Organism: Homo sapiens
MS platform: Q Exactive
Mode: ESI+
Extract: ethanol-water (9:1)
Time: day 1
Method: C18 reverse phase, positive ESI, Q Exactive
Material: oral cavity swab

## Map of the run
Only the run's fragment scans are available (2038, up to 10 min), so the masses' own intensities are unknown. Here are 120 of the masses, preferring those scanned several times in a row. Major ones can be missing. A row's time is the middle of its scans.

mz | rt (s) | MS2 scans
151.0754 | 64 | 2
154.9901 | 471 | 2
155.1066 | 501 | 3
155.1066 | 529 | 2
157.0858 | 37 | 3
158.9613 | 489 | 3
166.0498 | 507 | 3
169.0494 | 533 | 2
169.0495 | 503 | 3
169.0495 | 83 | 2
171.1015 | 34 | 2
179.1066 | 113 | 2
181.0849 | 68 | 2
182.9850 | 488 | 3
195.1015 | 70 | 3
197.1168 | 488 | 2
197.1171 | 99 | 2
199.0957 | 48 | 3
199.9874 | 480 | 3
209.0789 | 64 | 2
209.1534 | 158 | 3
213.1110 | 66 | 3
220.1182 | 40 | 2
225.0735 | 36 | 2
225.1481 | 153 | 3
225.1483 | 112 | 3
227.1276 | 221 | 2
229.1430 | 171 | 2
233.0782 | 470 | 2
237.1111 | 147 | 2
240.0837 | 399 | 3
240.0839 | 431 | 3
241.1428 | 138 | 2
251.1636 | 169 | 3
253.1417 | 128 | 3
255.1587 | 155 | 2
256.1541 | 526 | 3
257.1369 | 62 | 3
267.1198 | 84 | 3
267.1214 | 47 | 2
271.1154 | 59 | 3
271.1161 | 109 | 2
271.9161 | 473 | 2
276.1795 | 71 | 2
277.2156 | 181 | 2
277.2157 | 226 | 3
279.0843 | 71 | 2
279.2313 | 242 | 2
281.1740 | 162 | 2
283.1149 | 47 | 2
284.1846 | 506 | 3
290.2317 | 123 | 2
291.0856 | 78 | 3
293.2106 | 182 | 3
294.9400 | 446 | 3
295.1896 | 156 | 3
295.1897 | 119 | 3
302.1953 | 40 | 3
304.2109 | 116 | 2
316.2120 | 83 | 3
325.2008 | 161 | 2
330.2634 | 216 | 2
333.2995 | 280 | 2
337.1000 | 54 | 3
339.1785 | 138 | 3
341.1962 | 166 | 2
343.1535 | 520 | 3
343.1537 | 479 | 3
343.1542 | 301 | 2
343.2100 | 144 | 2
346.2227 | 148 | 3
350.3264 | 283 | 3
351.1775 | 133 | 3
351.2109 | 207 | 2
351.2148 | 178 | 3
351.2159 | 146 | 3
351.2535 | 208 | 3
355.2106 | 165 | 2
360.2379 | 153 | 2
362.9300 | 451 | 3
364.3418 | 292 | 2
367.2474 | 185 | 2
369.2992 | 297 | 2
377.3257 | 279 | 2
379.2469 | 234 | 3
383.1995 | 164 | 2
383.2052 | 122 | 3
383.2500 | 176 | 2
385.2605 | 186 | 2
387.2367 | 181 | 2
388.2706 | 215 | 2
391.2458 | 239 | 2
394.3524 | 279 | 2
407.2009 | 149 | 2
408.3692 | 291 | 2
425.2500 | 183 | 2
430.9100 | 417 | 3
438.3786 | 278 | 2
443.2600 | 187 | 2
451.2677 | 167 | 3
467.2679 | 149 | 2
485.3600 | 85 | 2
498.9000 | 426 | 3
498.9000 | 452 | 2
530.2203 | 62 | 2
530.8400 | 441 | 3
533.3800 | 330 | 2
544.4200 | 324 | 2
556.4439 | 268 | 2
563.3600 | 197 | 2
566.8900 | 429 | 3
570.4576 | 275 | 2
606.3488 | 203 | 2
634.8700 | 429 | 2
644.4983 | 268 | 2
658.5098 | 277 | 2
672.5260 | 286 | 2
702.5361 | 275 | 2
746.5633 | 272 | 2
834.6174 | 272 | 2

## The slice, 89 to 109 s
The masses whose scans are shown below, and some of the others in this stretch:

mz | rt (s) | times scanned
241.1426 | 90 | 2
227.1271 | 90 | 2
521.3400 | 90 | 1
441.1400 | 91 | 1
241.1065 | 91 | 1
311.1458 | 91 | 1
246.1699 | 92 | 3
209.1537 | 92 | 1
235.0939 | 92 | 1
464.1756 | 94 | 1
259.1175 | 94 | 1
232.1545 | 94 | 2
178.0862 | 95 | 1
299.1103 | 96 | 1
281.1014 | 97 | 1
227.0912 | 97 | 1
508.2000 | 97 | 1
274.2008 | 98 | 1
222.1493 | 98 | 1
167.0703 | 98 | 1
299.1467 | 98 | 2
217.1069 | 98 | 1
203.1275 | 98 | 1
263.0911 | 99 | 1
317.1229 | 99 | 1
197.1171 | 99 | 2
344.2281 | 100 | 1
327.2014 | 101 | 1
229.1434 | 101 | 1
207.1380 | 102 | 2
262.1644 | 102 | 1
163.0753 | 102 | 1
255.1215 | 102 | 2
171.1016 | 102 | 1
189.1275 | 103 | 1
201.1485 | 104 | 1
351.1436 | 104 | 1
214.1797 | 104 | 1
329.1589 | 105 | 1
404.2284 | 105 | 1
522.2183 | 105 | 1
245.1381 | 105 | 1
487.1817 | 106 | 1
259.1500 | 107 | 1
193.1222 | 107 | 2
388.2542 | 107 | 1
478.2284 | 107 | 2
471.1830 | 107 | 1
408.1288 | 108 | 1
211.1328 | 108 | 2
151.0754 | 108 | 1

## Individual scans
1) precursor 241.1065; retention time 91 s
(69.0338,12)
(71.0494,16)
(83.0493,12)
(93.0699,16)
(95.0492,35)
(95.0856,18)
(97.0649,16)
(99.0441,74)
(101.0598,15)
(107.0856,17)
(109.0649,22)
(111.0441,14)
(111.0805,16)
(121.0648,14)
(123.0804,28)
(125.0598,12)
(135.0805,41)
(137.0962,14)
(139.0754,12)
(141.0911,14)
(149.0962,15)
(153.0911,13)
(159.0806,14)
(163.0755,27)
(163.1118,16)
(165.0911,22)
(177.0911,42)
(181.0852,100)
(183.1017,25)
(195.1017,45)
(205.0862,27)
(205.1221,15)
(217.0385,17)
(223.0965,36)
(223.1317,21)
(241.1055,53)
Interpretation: Composition C12H17O5+; not identified further. Confidence 1.00.
Peak formulas, by exact mass: 69.0338: C4H5O+; 71.0494: C4H7O+; 83.0493: C5H7O+; 93.0699: C7H9+; 95.0492: C6H7O+; 95.0856: C7H11+; 97.0649: C6H9O+; 99.0441: C5H7O2+; 101.0598: C5H9O2+; 107.0856: C8H11+; 109.0649: C7H9O+; 111.0441: C6H7O2+; 111.0805: C7H11O+; 121.0648: C8H9O+; 125.0598: C7H9O2+; 137.0962: C9H13O+; 139.0754: C8H11O2+; 141.0911: C8H13O2+; 153.0911: C9H13O2+; 159.0806: C11H11O+; 163.0755: C10H11O2+; 163.1118: C11H15O+; 165.0911: C10H13O2+; 177.0911: C11H13O2+; 181.0852: C10H13O3+; 183.1017: C10H15O3+; 195.1017: C11H15O3+; 205.0862: C12H13O3+; 223.0965: C12H15O4+; 241.1055: precursor

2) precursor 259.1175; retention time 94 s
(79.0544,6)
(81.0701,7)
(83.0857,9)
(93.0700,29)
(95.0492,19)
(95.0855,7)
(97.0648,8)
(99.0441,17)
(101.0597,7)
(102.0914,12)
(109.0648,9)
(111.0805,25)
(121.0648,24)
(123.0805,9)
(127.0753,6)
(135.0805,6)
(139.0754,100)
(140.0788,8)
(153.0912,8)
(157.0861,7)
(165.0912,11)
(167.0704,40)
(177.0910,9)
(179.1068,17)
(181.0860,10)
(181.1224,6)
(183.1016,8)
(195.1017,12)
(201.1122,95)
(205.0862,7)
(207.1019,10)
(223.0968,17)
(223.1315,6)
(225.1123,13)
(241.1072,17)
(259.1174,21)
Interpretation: Ion formula probably C12H19O6+. Confidence 0.77.
Peak formulas, by exact mass: 79.0544: C6H7+; 81.0701: C6H9+; 83.0857: C6H11+; 93.0700: C7H9+; 95.0492: C6H7O+; 95.0855: C7H11+; 97.0648: C6H9O+; 99.0441: C5H7O2+; 101.0597: C5H9O2+; 109.0648: C7H9O+; 111.0805: C7H11O+; 121.0648: C8H9O+; 127.0753: C7H11O2+; 139.0754: C8H11O2+; 153.0912: C9H13O2+; 157.0861: C8H13O3+; 165.0912: C10H13O2+; 167.0704: C9H11O3+; 177.0910: C11H13O2+; 179.1068: C11H15O2+; 181.0860: C10H13O3+; 181.1224: C11H17O2+; 183.1016: C10H15O3+; 195.1017: C11H15O3+; 201.1122: C10H17O4+; 205.0862: C12H13O3+; 223.0968: C12H15O4+; 241.1072: C12H17O5+; 259.1174: precursor

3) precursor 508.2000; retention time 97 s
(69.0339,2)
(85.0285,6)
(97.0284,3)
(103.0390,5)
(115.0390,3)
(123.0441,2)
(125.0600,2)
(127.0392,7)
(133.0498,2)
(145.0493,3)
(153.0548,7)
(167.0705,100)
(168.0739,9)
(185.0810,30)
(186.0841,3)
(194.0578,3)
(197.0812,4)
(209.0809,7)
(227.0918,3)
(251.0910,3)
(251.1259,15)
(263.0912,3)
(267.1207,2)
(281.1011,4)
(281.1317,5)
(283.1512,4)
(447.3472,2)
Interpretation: Likely formula C21H30O13 ([M+NH4]+, ion C21H34NO13+). Confidence 0.90.
Peak formulas, by exact mass: 85.0285: C4H5O2+; 103.0390: C4H7O3+; 127.0392: C6H7O3+; 153.0548: C8H9O3+; 167.0705: C9H11O3+; 185.0810: C9H13O4+; 197.0812: C10H13O4+; 209.0809: C11H13O4+; 281.1011: C14H17O6+

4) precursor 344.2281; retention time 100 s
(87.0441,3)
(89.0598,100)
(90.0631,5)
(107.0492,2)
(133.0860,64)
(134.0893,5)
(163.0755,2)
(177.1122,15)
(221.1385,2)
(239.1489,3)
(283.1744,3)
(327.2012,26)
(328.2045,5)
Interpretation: C14H30O8, seen as [M+NH4]+; assigned to heptaethylene glycol, OCCOCCOCCOCCOCCOCCOCCO. Confidence 0.96. Likely class: Organooxygen compounds.
Peak formulas, by exact mass: 89.0598: C4H9O2+; 177.1122: C8H17O4+; 327.2012: C14H31O8+
Candidates for C14H30O8 [M+NH4]+, with the chance of each: heptaethylene glycol, OCCOCCOCCOCCOCCOCCOCCO, p=0.96; other, p=0.04

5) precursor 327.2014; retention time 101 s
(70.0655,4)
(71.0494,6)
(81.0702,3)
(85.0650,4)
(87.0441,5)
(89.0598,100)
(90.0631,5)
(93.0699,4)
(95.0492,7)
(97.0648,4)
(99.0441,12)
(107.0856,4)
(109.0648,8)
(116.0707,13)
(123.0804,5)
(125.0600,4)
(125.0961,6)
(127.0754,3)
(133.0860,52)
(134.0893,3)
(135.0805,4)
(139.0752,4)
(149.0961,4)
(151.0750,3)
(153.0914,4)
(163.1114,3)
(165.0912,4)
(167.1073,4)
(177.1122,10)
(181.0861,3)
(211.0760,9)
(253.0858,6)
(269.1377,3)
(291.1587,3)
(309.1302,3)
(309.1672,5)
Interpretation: Appears at about the same time as scan 4, and together they fit one molecule, C14H30O8, as [M+NH4]+ there and [M+H]+ here. [M+H]+ of C14H30O8; probably heptaethylene glycol, OCCOCCOCCOCCOCCOCCOCCO or a near isomer. Confidence 0.71.
Peak formulas, by exact mass: 71.0494: C4H7O+; 87.0441: C4H7O2+; 89.0598: C4H9O2+; 95.0492: C6H7O+; 97.0648: C6H9O+; 99.0441: C5H7O2+; 107.0856: C8H11+; 109.0648: C7H9O+; 125.0600: C7H9O2+; 139.0752: C8H11O2+; 177.1122: C8H17O4+
Candidates for C14H30O8 [M+H]+, with the chance of each: heptaethylene glycol, OCCOCCOCCOCCOCCOCCOCCO, p=0.24; other, p=0.76

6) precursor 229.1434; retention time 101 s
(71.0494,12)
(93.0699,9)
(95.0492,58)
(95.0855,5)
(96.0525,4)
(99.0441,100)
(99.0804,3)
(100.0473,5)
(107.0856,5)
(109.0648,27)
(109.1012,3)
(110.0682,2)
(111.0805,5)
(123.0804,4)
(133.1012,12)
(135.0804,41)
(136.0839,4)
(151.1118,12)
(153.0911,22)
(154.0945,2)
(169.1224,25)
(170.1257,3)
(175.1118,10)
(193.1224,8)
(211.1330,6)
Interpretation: Composition C12H21O4+; not identified further. Possibly formed in the source. Confidence 1.00.
Peak formulas, by exact mass: 71.0494: C4H7O+; 93.0699: C7H9+; 95.0492: C6H7O+; 95.0855: C7H11+; 99.0441: C5H7O2+; 107.0856: C8H11+; 109.0648: C7H9O+; 111.0805: C7H11O+; 151.1118: C10H15O+; 153.0911: C9H13O2+; 169.1224: C10H17O2+; 175.1118: C12H15O+; 193.1224: C12H17O2+; 211.1330: C12H19O3+

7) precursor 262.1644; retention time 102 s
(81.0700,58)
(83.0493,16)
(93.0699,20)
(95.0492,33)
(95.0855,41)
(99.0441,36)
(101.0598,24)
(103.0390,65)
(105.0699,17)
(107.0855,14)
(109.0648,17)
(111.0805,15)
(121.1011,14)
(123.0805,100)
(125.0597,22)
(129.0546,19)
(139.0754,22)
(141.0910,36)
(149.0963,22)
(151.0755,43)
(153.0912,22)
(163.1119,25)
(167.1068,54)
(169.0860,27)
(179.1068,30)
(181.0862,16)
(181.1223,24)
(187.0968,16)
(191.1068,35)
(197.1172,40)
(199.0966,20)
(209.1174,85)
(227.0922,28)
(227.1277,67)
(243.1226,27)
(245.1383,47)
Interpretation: Likely formula C12H20O5 ([M+NH4]+, ion C12H24NO5+). Confidence 0.96.
Peak formulas, by exact mass: 81.0700: C6H9+; 83.0493: C5H7O+; 93.0699: C7H9+; 95.0492: C6H7O+; 95.0855: C7H11+; 99.0441: C5H7O2+; 101.0598: C5H9O2+; 103.0390: C4H7O3+; 105.0699: C8H9+; 107.0855: C8H11+; 109.0648: C7H9O+; 111.0805: C7H11O+; 125.0597: C7H9O2+; 129.0546: C6H9O3+; 139.0754: C8H11O2+; 141.0910: C8H13O2+; 151.0755: C9H11O2+; 153.0912: C9H13O2+; 163.1119: C11H15O+; 167.1068: C10H15O2+; 169.0860: C9H13O3+; 179.1068: C11H15O2+; 181.0862: C10H13O3+; 181.1223: C11H17O2+; 187.0968: C9H15O4+; 191.1068: C12H15O2+; 197.1172: C11H17O3+; 199.0966: C10H15O4+; 209.1174: C12H17O3+; 227.1277: C12H19O4+; 245.1383: C12H21O5+

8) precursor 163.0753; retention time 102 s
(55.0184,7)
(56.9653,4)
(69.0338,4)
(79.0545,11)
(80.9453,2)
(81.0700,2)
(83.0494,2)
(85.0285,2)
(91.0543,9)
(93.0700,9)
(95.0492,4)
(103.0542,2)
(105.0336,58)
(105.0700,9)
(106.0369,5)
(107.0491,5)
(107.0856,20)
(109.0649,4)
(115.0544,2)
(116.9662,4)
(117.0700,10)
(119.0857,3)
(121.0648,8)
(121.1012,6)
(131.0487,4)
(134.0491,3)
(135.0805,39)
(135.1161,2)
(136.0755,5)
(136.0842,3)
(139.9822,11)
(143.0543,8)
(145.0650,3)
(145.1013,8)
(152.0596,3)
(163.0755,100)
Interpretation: Composition C10H11O2+; not identified further. Confidence 1.00.
Peak formulas, by exact mass: 55.0184: C3H3O+; 69.0338: C4H5O+; 79.0545: C6H7+; 91.0543: C7H7+; 93.0700: C7H9+; 95.0492: C6H7O+; 103.0542: C8H7+; 105.0336: C7H5O+; 105.0700: C8H9+; 107.0491: C7H7O+; 107.0856: C8H11+; 109.0649: C7H9O+; 117.0700: C9H9+; 119.0857: C9H11+; 121.0648: C8H9O+; 131.0487: C9H7O+; 145.0650: C10H9O+; 163.0755: precursor

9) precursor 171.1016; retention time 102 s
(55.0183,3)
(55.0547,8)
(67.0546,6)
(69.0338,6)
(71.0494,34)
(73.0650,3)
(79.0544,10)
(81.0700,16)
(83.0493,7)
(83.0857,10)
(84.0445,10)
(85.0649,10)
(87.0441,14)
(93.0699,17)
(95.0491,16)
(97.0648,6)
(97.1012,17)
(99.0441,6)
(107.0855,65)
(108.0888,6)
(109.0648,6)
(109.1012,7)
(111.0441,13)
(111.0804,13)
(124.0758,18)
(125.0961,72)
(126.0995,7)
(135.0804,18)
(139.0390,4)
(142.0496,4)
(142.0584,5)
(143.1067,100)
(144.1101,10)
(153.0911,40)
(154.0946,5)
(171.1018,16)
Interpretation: Composition C9H15O3+; not identified further. Confidence 1.00.
Peak formulas, by exact mass: 55.0547: C4H7+; 67.0546: C5H7+; 69.0338: C4H5O+; 71.0494: C4H7O+; 79.0544: C6H7+; 81.0700: C6H9+; 83.0493: C5H7O+; 83.0857: C6H11+; 85.0649: C5H9O+; 87.0441: C4H7O2+; 93.0699: C7H9+; 95.0491: C6H7O+; 97.0648: C6H9O+; 97.1012: C7H13+; 99.0441: C5H7O2+; 107.0855: C8H11+; 109.0648: C7H9O+; 109.1012: C8H13+; 111.0441: C6H7O2+; 111.0804: C7H11O+; 143.1067: C8H15O2+; 153.0911: C9H13O2+; 171.1018: precursor

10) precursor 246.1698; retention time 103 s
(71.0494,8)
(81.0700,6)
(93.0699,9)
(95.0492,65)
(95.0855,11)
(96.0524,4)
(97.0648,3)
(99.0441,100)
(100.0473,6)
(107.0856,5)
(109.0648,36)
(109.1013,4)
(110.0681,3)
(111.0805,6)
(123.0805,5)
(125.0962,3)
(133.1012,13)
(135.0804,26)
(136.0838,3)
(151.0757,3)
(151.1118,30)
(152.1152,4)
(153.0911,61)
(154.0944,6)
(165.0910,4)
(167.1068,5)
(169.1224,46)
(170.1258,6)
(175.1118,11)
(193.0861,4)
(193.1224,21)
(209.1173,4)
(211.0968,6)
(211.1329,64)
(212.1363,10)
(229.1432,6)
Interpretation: Likely formula C12H20O4 ([M+NH4]+, ion C12H24NO4+). Confidence 0.97.
Peak formulas, by exact mass: 71.0494: C4H7O+; 81.0700: C6H9+; 93.0699: C7H9+; 95.0492: C6H7O+; 95.0855: C7H11+; 99.0441: C5H7O2+; 107.0856: C8H11+; 109.0648: C7H9O+; 111.0805: C7H11O+; 151.1118: C10H15O+; 153.0911: C9H13O2+; 165.0910: C10H13O2+; 167.1068: C10H15O2+; 169.1224: C10H17O2+; 175.1118: C12H15O+; 193.1224: C12H17O2+; 211.1329: C12H19O3+; 229.1432: C12H21O4+
Candidates for C12H20O4 [M+NH4]+, with the chance of each: CC(=O)CCC(=O)CCCCCCC(=O)O (in silico), p=0.11; other, p=0.89

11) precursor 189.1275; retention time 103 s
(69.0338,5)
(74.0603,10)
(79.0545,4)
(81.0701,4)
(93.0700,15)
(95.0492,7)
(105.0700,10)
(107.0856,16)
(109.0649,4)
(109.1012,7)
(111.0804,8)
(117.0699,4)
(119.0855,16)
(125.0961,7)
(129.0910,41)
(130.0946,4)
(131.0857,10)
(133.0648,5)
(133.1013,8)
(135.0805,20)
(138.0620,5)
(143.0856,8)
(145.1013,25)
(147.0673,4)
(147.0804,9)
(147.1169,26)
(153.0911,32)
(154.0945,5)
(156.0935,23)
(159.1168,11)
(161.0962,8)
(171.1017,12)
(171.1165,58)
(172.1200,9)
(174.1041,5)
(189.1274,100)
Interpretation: Composition C13H17O+; not identified further. Confidence 0.99.
Peak formulas, by exact mass: 69.0338: C4H5O+; 79.0545: C6H7+; 81.0701: C6H9+; 93.0700: C7H9+; 95.0492: C6H7O+; 105.0700: C8H9+; 107.0856: C8H11+; 109.0649: C7H9O+; 109.1012: C8H13+; 111.0804: C7H11O+; 117.0699: C9H9+; 119.0855: C9H11+; 131.0857: C10H11+; 133.0648: C9H9O+; 143.0856: C11H11+; 145.1013: C11H13+; 147.0804: C10H11O+; 147.1169: C11H15+; 156.0935: C12H12+•; 159.1168: C12H15+; 161.0962: C11H13O+; 171.1165: C13H15+; 189.1274: precursor

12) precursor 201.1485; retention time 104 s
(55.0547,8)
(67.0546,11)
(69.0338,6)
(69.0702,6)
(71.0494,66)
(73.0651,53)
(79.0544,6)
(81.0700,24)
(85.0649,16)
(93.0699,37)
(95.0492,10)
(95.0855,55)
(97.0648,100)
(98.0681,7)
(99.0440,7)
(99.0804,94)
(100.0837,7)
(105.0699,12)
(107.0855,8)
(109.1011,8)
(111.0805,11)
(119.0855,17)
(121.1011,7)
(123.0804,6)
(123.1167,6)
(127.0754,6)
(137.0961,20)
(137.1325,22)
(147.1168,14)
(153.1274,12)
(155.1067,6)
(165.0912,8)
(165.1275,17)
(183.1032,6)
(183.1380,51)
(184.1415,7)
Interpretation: Likely formula C11H20O3 ([M+H]+, ion C11H21O3+). Confidence 0.87.
Peak formulas, by exact mass: 55.0547: C4H7+; 67.0546: C5H7+; 69.0338: C4H5O+; 69.0702: C5H9+; 71.0494: C4H7O+; 73.0651: C4H9O+; 79.0544: C6H7+; 81.0700: C6H9+; 85.0649: C5H9O+; 93.0699: C7H9+; 95.0492: C6H7O+; 95.0855: C7H11+; 97.0648: C6H9O+; 99.0440: C5H7O2+; 99.0804: C6H11O+; 105.0699: C8H9+; 107.0855: C8H11+; 109.1011: C8H13+; 111.0805: C7H11O+; 119.0855: C9H11+; 123.1167: C9H15+; 127.0754: C7H11O2+; 137.0961: C9H13O+; 137.1325: C10H17+; 147.1168: C11H15+; 153.1274: C10H17O+; 155.1067: C9H15O2+; 165.1275: C11H17O+; 183.1380: C11H19O2+

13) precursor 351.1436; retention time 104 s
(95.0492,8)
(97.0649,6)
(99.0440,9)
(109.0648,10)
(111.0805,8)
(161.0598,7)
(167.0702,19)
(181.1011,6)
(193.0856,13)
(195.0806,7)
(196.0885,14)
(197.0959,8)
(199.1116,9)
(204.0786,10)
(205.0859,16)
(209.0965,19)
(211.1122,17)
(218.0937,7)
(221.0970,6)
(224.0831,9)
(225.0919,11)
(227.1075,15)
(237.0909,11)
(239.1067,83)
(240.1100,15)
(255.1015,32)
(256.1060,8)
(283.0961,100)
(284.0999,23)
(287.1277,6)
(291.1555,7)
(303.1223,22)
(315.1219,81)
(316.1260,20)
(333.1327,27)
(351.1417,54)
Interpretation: Precursor ion composition C18H23O7+; no structure assigned.
Peak formulas, by exact mass: 95.0492: C6H7O+; 97.0649: C6H9O+; 99.0440: C5H7O2+; 109.0648: C7H9O+; 111.0805: C7H11O+; 161.0598: C10H9O2+; 167.0702: C9H11O3+; 181.1011: C14H13+; 193.0856: C11H13O3+; 196.0885: C14H12O+•; 197.0959: C14H13O+; 199.1116: C14H15O+; 205.0859: C12H13O3+; 209.0965: C15H13O+; 211.1122: C15H15O+; 221.0970: C16H13O+; 225.0919: C15H13O2+; 227.1075: C15H15O2+; 237.0909: C16H13O2+; 239.1067: C16H15O2+; 255.1015: C16H15O3+; 283.0961: C17H15O4+; 287.1277: C17H19O4+; 303.1223: C17H19O5+; 315.1219: C18H19O5+; 333.1327: C18H21O6+; 351.1417: precursor

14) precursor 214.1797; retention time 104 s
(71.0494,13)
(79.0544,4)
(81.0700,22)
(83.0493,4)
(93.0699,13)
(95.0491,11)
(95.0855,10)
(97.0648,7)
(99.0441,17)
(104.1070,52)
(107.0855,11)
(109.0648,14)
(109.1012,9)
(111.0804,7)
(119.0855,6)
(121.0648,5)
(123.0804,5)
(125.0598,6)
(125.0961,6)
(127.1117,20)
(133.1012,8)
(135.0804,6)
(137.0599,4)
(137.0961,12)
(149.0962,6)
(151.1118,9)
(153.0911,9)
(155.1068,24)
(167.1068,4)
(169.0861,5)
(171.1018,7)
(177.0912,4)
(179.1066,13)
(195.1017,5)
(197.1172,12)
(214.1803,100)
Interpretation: Composition C12H24NO2+; not identified further. Confidence 1.00.
Peak formulas, by exact mass: 71.0494: C4H7O+; 79.0544: C6H7+; 81.0700: C6H9+; 83.0493: C5H7O+; 93.0699: C7H9+; 95.0491: C6H7O+; 95.0855: C7H11+; 97.0648: C6H9O+; 99.0441: C5H7O2+; 104.1070: C5H14NO+; 107.0855: C8H11+; 109.0648: C7H9O+; 109.1012: C8H13+; 111.0804: C7H11O+; 119.0855: C9H11+; 127.1117: C8H15O+; 137.0961: C9H13O+; 151.1118: C10H15O+; 155.1068: C9H15O2+; 214.1803: precursor

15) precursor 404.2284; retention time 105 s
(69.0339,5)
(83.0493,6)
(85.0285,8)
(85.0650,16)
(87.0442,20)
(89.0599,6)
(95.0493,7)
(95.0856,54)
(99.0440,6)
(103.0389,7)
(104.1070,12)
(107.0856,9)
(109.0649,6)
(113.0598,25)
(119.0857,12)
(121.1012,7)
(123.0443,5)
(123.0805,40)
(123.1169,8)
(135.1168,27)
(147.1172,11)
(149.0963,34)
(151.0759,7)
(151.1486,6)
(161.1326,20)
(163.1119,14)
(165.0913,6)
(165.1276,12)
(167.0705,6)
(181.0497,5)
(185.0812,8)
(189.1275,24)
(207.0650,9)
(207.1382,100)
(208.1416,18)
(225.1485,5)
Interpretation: Likely formula C19H30O8 ([M+NH4]+, ion C19H34NO8+). Confidence 0.96.
Peak formulas, by exact mass: 69.0339: C4H5O+; 83.0493: C5H7O+; 85.0285: C4H5O2+; 85.0650: C5H9O+; 87.0442: C4H7O2+; 89.0599: C4H9O2+; 95.0493: C6H7O+; 95.0856: C7H11+; 99.0440: C5H7O2+; 103.0389: C4H7O3+; 107.0856: C8H11+; 109.0649: C7H9O+; 113.0598: C6H9O2+; 119.0857: C9H11+; 123.0443: C7H7O2+; 123.1169: C9H15+; 135.1168: C10H15+; 147.1172: C11H15+; 151.0759: C9H11O2+; 151.1486: C11H19+; 161.1326: C12H17+; 163.1119: C11H15O+; 165.0913: C10H13O2+; 165.1276: C11H17O+; 167.0705: C9H11O3+; 181.0497: C9H9O4+; 185.0812: C9H13O4+; 189.1275: C13H17O+; 207.0650: C11H11O4+; 207.1382: C13H19O2+; 225.1485: C13H21O3+

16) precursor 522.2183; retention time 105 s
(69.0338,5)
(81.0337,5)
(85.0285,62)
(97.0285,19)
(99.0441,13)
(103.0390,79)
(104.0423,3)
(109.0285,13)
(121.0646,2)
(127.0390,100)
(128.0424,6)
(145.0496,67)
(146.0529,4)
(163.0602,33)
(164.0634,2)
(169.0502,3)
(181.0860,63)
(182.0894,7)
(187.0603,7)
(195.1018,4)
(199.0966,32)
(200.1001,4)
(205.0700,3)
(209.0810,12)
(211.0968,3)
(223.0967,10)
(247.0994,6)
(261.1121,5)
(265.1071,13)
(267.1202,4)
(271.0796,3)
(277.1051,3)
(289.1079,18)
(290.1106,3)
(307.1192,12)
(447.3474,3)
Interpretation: Likely formula C22H32O13 ([M+NH4]+, ion C22H36NO13+). Confidence 0.99.
Peak formulas, by exact mass: 69.0338: C4H5O+; 81.0337: C5H5O+; 85.0285: C4H5O2+; 97.0285: C5H5O2+; 99.0441: C5H7O2+; 103.0390: C4H7O3+; 109.0285: C6H5O2+; 127.0390: C6H7O3+; 145.0496: C6H9O4+; 163.0602: C6H11O5+; 181.0860: C10H13O3+; 187.0603: C8H11O5+; 199.0966: C10H15O4+; 209.0810: C11H13O4+; 223.0967: C12H15O4+; 261.1121: C15H17O4+; 265.1071: C14H17O5+

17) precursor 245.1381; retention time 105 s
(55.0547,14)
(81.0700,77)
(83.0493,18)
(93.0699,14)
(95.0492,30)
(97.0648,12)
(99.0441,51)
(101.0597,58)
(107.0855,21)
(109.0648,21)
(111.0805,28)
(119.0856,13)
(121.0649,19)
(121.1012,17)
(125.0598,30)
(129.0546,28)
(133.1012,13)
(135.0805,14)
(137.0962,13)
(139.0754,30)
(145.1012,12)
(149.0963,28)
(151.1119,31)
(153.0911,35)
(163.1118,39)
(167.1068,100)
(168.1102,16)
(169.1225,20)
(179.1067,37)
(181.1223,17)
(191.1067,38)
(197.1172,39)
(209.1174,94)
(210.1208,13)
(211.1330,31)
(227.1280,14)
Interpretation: Elutes with scan 7, and the two masses fit one molecule, C12H20O5, as [M+NH4]+ there and [M+H]+ here. So this ion is probably C12H21O5+.
Peak formulas, by exact mass: 55.0547: C4H7+; 81.0700: C6H9+; 83.0493: C5H7O+; 93.0699: C7H9+; 95.0492: C6H7O+; 97.0648: C6H9O+; 99.0441: C5H7O2+; 101.0597: C5H9O2+; 107.0855: C8H11+; 109.0648: C7H9O+; 111.0805: C7H11O+; 119.0856: C9H11+; 121.0649: C8H9O+; 125.0598: C7H9O2+; 129.0546: C6H9O3+; 137.0962: C9H13O+; 139.0754: C8H11O2+; 145.1012: C11H13+; 151.1119: C10H15O+; 153.0911: C9H13O2+; 163.1118: C11H15O+; 167.1068: C10H15O2+; 169.1225: C10H17O2+; 179.1067: C11H15O2+; 181.1223: C11H17O2+; 191.1067: C12H15O2+; 197.1172: C11H17O3+; 209.1174: C12H17O3+; 227.1280: C12H19O4+

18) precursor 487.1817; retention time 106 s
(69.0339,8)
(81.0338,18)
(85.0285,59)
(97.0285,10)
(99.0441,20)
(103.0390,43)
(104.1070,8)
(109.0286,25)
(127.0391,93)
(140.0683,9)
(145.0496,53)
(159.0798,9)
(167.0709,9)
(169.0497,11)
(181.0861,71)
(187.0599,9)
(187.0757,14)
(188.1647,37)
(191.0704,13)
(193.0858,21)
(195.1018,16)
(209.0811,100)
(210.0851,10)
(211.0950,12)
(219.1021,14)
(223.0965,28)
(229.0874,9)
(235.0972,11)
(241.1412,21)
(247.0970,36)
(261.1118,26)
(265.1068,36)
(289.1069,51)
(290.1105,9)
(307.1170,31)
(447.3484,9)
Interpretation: Elutes with scan 16, and together they fit one molecule, C22H32O13, as [M+NH4]+ there and [M+H-H2O]+ here. So this ion is probably C22H31O12+.
Peak formulas, by exact mass: 69.0339: C4H5O+; 81.0338: C5H5O+; 85.0285: C4H5O2+; 97.0285: C5H5O2+; 99.0441: C5H7O2+; 103.0390: C4H7O3+; 109.0286: C6H5O2+; 127.0391: C6H7O3+; 145.0496: C6H9O4+; 159.0798: C11H11O+; 167.0709: C9H11O3+; 169.0497: C8H9O4+; 181.0861: C10H13O3+; 187.0599: C8H11O5+; 187.0757: C12H11O2+; 191.0704: C11H11O3+; 193.0858: C11H13O3+; 195.1018: C11H15O3+; 209.0811: C11H13O4+; 219.1021: C13H15O3+; 223.0965: C12H15O4+; 235.0972: C13H15O4+; 247.0970: C14H15O4+; 261.1118: C15H17O4+; 265.1068: C14H17O5+; 289.1069: C16H17O5+; 307.1170: C16H19O6+

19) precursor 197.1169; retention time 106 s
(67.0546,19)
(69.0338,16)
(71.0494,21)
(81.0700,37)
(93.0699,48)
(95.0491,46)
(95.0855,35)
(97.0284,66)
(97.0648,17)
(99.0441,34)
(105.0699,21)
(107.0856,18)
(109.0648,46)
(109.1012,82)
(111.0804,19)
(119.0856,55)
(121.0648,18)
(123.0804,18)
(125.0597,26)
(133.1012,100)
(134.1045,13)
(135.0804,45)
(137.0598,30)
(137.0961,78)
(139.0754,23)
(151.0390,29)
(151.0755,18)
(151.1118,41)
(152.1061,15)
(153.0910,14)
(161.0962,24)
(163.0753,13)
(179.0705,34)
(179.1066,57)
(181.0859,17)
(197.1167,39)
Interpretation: Composition C11H17O3+; not identified further. Confidence 1.00.
Peak formulas, by exact mass: 67.0546: C5H7+; 69.0338: C4H5O+; 71.0494: C4H7O+; 81.0700: C6H9+; 93.0699: C7H9+; 95.0491: C6H7O+; 95.0855: C7H11+; 97.0284: C5H5O2+; 97.0648: C6H9O+; 99.0441: C5H7O2+; 105.0699: C8H9+; 107.0856: C8H11+; 109.0648: C7H9O+; 109.1012: C8H13+; 111.0804: C7H11O+; 119.0856: C9H11+; 121.0648: C8H9O+; 125.0597: C7H9O2+; 137.0598: C8H9O2+; 137.0961: C9H13O+; 139.0754: C8H11O2+; 151.0755: C9H11O2+; 151.1118: C10H15O+; 153.0910: C9H13O2+; 161.0962: C11H13O+; 163.0753: C10H11O2+; 179.1066: C11H15O2+; 181.0859: C10H13O3+; 197.1167: precursor

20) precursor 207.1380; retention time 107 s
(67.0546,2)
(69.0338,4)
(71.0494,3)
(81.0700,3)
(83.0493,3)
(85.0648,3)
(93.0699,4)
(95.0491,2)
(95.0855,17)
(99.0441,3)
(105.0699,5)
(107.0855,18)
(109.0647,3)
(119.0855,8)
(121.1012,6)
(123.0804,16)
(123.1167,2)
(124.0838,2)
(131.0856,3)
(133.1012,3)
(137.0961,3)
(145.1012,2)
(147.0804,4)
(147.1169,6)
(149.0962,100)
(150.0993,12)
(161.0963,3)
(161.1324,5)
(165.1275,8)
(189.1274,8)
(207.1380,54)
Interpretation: Composition C13H19O2+; not identified further. Confidence 1.00.
Peak formulas, by exact mass: 69.0338: C4H5O+; 95.0855: C7H11+; 105.0699: C8H9+; 107.0855: C8H11+; 119.0855: C9H11+; 147.0804: C10H11O+; 147.1169: C11H15+; 161.1324: C12H17+; 165.1275: C11H17O+; 189.1274: C13H17O+; 207.1380: precursor

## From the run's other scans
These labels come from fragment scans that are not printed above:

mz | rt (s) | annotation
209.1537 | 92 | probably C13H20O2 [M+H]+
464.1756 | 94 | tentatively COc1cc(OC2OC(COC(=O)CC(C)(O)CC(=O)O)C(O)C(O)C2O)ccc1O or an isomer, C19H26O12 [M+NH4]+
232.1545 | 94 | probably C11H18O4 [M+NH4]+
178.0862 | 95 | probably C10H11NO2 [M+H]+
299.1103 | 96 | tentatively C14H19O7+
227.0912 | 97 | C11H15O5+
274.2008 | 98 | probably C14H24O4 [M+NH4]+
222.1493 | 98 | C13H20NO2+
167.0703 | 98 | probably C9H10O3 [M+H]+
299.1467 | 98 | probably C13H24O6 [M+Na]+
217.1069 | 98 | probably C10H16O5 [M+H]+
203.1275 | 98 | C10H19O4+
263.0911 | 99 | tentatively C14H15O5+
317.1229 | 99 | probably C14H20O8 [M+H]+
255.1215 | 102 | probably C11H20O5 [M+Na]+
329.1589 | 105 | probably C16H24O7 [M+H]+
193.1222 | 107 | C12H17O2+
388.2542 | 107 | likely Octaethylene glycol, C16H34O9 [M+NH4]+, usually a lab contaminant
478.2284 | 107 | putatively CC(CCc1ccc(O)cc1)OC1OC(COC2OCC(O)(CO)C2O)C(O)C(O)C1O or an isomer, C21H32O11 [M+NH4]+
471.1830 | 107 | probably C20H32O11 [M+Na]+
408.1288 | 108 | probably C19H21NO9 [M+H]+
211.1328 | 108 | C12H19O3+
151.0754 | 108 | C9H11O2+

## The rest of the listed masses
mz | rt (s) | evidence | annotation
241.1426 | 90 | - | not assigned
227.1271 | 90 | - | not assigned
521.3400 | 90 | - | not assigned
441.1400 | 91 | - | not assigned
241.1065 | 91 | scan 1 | C12H17O5+
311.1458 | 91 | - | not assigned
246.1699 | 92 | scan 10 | probably C12H20O4 [M+NH4]+
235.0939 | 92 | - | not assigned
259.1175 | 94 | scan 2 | tentatively C12H19O6+
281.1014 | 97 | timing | probably [M+H-2H2O]+ of the molecule that gives 317.1229 (C14H20O8)
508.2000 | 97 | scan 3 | probably C21H30O13 [M+NH4]+
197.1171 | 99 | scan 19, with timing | probably [M+H-H2O]+ of the molecule that gives 232.1545 (C11H18O4)
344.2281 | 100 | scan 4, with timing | probably [M+NH4]+ of the molecule that gives 327.2014 (likely heptaethylene glycol or an isomer), usually a lab contaminant
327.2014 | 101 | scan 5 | likely heptaethylene glycol or an isomer, C14H30O8 [M+H]+, usually a lab contaminant
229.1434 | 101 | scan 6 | C12H21O4+
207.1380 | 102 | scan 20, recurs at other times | C13H19O2+ (perhaps background, or a peak's tail)
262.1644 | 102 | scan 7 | probably C12H20O5 [M+NH4]+
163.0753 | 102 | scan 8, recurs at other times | C10H11O2+ (perhaps background, or a peak's tail)
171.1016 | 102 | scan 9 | C9H15O3+
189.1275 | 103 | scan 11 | C13H17O+
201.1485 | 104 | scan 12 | probably C11H20O3 [M+H]+
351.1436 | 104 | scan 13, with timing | C18H23O7+, though it may just be [M+Na]+ of the molecule that gives 329.1589 (C16H24O7)
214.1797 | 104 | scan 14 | C12H24NO2+
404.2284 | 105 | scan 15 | probably C19H30O8 [M+NH4]+
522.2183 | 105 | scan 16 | probably C22H32O13 [M+NH4]+
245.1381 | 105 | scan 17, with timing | probably [M+H]+ of the molecule that gives 262.1644 (C12H20O5)
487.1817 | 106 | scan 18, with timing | probably [M+H-H2O]+ of the molecule that gives 522.2183 (C22H32O13)
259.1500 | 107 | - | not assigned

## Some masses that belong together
- At 94 s, 2 masses probably come from one molecule, C11H18O4: 232.1545 [M+NH4]+ and 197.1171 [M+H-H2O]+.
- At 99 s, 2 masses probably come from one molecule, C14H20O8: 317.1229 [M+H]+ and 281.1014 [M+H-2H2O]+.
- At 101 s, 2 masses probably come from one molecule, likely heptaethylene glycol or an isomer (C14H30O8), usually a lab contaminant: 327.2014 [M+H]+ and 344.2281 [M+NH4]+.
- At 102 s, 2 masses probably come from one molecule, C12H20O5: 262.1644 [M+NH4]+ and 245.1381 [M+H]+.
- At 105 s, 2 masses probably come from one molecule, C22H32O13: 522.2183 [M+NH4]+ and 487.1817 [M+H-H2O]+.